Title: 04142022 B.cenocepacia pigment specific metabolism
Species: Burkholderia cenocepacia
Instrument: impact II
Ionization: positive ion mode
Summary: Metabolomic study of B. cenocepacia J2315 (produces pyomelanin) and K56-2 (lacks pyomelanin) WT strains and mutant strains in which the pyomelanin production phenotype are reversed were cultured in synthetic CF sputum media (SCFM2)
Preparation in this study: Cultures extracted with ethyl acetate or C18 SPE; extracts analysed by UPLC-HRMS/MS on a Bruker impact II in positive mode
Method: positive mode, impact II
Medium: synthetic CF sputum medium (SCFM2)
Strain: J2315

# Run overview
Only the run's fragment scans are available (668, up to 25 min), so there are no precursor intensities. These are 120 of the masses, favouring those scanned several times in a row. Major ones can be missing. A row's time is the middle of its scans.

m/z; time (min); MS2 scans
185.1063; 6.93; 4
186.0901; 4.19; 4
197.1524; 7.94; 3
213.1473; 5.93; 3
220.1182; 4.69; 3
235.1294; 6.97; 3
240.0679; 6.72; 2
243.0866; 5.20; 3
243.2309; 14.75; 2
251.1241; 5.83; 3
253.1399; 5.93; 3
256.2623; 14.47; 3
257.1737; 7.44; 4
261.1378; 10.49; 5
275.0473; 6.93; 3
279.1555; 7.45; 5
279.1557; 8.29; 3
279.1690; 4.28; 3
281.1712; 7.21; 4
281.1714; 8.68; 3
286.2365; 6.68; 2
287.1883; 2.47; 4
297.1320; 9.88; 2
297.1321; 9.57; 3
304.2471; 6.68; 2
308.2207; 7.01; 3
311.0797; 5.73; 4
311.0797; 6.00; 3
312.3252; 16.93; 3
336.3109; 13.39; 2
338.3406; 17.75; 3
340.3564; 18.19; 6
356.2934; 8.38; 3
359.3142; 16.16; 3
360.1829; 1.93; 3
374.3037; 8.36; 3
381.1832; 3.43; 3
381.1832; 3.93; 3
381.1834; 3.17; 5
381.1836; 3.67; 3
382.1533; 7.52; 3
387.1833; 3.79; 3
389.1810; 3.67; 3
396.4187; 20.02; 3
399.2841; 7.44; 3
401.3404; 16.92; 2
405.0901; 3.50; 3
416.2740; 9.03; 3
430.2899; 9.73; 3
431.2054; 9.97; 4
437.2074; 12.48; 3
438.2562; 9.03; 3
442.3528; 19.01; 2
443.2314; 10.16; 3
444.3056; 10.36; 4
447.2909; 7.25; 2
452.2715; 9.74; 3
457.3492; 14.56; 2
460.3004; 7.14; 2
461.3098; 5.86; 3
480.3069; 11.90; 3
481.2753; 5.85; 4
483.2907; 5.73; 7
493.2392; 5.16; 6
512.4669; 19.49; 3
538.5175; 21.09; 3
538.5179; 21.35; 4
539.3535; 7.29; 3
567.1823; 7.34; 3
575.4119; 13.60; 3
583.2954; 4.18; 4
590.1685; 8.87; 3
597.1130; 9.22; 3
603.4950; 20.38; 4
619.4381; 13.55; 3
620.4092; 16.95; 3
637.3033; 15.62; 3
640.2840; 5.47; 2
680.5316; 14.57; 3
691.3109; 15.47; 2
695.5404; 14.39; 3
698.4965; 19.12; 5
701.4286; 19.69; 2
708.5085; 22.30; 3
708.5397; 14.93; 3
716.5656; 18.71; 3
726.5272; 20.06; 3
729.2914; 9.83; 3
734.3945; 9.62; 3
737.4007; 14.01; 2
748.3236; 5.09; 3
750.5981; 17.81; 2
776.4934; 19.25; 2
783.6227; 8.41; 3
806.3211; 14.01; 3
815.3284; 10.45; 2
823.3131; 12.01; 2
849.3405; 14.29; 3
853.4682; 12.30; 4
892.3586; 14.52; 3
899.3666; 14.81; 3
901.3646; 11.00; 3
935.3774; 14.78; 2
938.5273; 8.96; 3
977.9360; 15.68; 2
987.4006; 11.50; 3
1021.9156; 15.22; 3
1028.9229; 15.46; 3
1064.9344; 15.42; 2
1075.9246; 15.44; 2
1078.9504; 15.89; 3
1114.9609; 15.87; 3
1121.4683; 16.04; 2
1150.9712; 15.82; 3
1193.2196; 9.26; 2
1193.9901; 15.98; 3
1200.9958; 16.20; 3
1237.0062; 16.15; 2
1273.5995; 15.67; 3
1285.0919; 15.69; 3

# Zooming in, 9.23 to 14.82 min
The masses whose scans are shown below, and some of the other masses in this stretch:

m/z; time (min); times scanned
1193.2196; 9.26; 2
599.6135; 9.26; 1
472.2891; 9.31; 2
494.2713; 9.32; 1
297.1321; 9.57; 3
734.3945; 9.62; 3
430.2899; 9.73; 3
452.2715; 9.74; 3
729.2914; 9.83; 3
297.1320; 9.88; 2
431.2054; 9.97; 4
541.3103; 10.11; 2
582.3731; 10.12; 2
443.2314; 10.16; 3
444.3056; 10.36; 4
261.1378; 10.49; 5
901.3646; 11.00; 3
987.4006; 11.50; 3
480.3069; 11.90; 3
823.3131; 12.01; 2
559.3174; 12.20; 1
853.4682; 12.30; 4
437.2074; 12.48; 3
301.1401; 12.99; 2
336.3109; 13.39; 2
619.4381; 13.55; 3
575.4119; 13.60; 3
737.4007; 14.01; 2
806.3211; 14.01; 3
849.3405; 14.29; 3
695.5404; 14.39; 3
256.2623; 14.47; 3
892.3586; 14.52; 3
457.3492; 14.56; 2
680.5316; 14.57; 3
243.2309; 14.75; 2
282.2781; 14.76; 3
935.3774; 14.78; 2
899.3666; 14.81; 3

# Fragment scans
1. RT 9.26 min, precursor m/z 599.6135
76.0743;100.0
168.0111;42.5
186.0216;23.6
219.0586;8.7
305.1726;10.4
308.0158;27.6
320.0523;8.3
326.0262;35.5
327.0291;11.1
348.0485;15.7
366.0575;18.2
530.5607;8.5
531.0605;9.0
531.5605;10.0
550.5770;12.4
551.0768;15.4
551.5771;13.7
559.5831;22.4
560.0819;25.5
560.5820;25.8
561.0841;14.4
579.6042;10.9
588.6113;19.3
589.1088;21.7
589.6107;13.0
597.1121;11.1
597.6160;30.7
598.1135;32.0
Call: Losses from the precursor: HF to 579.6042.

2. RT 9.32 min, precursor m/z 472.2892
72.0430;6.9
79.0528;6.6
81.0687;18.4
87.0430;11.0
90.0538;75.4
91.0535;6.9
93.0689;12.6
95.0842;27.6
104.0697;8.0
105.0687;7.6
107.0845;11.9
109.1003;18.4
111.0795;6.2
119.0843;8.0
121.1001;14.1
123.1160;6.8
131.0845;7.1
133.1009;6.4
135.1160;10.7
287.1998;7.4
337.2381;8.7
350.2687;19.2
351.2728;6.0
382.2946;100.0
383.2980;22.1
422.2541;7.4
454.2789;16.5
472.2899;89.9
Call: By mass alone: 135.1160 C10H15+, 131.0845 C10H11+, 123.1160 C9H15+, 121.1001 C9H13+, 119.0843 C9H11+, 111.0795 C7H11O+, 109.1003 C8H13+, 107.0845 C8H11+, 105.0687 C8H9+, 104.0697 C4H10NO2+, 93.0689 C7H9+, 91.0535 C7H7+, 90.0538 C3H8NO2+, 87.0430 C4H7O2+, 81.0687 C6H9+.

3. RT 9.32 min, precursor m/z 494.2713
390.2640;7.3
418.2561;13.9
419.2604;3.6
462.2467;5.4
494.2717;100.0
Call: Likely formula C24H41NO8 ([M+Na]+, ion C24H41NNaO8+).

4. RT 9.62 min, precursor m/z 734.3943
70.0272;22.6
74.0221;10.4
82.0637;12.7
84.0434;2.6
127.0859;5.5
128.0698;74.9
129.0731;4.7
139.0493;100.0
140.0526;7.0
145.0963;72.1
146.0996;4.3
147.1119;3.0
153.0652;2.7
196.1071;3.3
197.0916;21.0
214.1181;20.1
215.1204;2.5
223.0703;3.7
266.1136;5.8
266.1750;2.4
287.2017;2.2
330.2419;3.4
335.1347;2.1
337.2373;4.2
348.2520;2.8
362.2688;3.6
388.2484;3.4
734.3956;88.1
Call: By mass alone: 145.0963 C6H13N2O2+, 139.0493 C6H7N2O2+, 128.0698 C6H10NO2+, 127.0859 C6H11N2O+.

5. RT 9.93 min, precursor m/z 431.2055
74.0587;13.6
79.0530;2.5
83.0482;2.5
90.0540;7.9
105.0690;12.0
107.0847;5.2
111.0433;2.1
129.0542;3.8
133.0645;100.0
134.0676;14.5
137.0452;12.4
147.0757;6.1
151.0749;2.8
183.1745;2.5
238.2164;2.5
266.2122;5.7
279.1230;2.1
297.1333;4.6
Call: By mass alone: 147.0757 C5H11N2O3+, 137.0452 C5H5N4O+, 107.0847 C8H11+, 105.0690 C8H9+, 90.0540 C3H8NO2+.

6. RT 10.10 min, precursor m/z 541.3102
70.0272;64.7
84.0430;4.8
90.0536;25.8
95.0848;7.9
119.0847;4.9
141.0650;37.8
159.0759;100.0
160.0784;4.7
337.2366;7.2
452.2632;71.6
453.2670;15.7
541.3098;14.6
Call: Tentative composition C27H45N2O9+.
Peak formulas, by exact mass:
84.0430 = C4H6NO+
90.0536 = C3H8NO2+
95.0848 = C7H11+
119.0847 = C9H11+
141.0650 = C6H9N2O2+
159.0759 = C6H11N2O3+
452.2632 = C27H36N2O4+•
541.3098 = C27H45N2O9+ (precursor)

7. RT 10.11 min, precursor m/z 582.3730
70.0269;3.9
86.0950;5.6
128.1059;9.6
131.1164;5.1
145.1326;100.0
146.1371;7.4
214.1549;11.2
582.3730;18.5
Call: Tentative formulas, best first: C30H52N3O8+ 0.17. By mass alone: 145.1326 C7H17N2O+, 128.1059 C7H14NO+.

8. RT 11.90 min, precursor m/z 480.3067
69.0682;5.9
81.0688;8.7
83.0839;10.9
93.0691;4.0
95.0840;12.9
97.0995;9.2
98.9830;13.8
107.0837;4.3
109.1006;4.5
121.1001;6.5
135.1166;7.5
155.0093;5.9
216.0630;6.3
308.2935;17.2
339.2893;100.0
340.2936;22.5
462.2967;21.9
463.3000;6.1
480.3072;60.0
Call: Composition C23H47NO7P+; not identified further.

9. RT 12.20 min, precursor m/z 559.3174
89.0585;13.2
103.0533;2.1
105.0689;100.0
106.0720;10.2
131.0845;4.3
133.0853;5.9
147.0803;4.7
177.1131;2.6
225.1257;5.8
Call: By mass alone: 133.0853 C6H13O3+, 105.0689 C8H9+, 89.0585 C4H9O2+.

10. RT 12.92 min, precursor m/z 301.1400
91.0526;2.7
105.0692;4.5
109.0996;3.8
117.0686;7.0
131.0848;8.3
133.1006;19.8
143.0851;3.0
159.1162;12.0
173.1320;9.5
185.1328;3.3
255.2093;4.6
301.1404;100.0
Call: Likely formula C16H22O4 ([M+Na]+, ion C16H22NaO4+).
Peak formulas, by exact mass:
91.0526 = C7H7+
105.0692 = C8H9+
109.0996 = C8H13+
117.0686 = C9H9+
131.0848 = C10H11+
133.1006 = C10H13+
143.0851 = C11H11+
159.1162 = C12H15+
173.1320 = C13H17+
301.1404 = C16H22NaO4+ (precursor)

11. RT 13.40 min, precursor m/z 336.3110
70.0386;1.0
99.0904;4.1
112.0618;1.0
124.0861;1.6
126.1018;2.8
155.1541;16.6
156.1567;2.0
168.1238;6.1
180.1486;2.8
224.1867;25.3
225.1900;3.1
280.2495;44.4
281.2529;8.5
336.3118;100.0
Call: By mass alone: 126.1018 C6H12N3+, 99.0904 C5H11N2+.

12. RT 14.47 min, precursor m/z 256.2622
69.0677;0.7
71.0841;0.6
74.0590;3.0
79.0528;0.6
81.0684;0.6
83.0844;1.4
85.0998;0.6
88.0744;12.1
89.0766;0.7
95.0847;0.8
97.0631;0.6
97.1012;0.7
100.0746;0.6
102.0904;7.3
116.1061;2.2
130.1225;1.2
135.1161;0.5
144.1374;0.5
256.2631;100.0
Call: By mass alone: 116.1061 C6H14NO+, 102.0904 C5H12NO+, 83.0844 C6H11+, 74.0590 C3H8NO+.

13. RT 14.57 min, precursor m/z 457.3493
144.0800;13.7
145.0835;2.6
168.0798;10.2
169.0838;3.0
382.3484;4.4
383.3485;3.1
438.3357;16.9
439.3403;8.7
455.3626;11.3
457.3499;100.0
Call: Losses from the precursor: C2H2O3 to 383.3485. By mass alone: 144.0800 C10H10N+.

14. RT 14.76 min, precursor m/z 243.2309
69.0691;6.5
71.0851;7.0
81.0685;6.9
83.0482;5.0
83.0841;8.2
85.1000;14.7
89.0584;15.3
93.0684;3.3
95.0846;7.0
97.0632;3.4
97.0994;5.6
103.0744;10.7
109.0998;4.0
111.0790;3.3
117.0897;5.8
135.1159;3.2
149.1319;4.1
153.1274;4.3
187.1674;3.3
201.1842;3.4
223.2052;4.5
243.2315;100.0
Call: A weak lead: FA 15:0, C15H30O2, [M+H]+.
Peak formulas, by exact mass:
69.0691 = C5H9+
71.0851 = C5H11+
81.0685 = C6H9+
83.0482 = C5H7O+
83.0841 = C6H11+
85.1000 = C6H13+
93.0684 = C7H9+
95.0846 = C7H11+
97.0632 = C6H9O+
103.0744 = C5H11O2+
109.0998 = C8H13+
111.0790 = C7H11O+
117.0897 = C6H13O2+
187.1674 = C11H23O2+ (C4H8 lost)
201.1842 = C12H25O2+ (C3H6 lost)
243.2315 = C15H31O2+ (precursor)

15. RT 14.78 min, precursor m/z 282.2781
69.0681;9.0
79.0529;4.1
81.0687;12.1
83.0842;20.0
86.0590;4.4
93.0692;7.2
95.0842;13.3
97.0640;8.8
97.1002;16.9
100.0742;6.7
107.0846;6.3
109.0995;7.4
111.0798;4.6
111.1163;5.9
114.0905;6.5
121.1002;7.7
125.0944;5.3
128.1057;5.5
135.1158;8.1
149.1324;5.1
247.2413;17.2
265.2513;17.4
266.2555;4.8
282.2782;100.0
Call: Likely formula C18H35NO ([M+H]+, ion C18H36NO+).
Peak formulas, by exact mass:
79.0529 = C6H7+
81.0687 = C6H9+
83.0842 = C6H11+
86.0590 = C4H8NO+
93.0692 = C7H9+
95.0842 = C7H11+
97.0640 = C6H9O+
97.1002 = C7H13+
100.0742 = C5H10NO+
107.0846 = C8H11+
109.0995 = C8H13+
111.0798 = C7H11O+
111.1163 = C8H15+
114.0905 = C6H12NO+
121.1002 = C9H13+
125.0944 = C8H13O+
128.1057 = C7H14NO+
135.1158 = C10H15+
265.2513 = C18H33O+ (NH3 lost)
282.2782 = C18H36NO+ (precursor)

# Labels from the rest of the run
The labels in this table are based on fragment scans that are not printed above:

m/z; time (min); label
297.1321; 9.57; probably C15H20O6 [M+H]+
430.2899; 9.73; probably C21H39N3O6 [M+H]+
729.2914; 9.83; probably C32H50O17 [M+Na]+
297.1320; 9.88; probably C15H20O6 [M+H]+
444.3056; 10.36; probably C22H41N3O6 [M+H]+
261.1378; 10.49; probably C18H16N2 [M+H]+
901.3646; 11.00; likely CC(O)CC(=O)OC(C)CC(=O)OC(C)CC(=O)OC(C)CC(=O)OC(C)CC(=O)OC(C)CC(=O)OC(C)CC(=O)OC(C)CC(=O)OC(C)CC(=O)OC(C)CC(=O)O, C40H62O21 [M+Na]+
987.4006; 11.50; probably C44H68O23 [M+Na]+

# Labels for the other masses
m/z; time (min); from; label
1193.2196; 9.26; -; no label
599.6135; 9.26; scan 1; no label
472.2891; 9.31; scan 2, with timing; probably [M+H]+ of the molecule that gives 494.2713 (C24H41NO8)
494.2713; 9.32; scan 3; probably C24H41NO8 [M+Na]+
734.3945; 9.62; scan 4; no label
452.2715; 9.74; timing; probably [M+Na]+ of the molecule that gives 430.2899 (C21H39N3O6)
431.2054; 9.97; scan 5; no label
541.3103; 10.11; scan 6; tentatively C27H45N2O9+
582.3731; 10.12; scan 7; no label
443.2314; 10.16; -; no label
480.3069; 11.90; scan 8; probably C23H47NO7P+
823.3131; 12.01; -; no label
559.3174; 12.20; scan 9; no label
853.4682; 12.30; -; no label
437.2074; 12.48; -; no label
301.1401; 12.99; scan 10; probably C16H22O4 [M+Na]+
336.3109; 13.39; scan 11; no label
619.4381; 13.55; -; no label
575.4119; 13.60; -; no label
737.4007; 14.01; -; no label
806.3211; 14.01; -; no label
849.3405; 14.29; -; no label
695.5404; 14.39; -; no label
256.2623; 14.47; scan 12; no label
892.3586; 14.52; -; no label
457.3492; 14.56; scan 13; no label
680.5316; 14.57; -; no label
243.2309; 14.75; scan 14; tentatively FA 15:0, C15H30O2 [M+H]+
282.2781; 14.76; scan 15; probably C18H35NO [M+H]+
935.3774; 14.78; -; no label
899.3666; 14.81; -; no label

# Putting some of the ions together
- At 9.32 min, 2 masses probably come from one molecule, C24H41NO8: 494.2713 [M+Na]+ and 472.2891 [M+H]+.
- At 9.73 min, 2 masses probably come from one molecule, C21H39N3O6: 430.2899 [M+H]+ and 452.2715 [M+Na]+.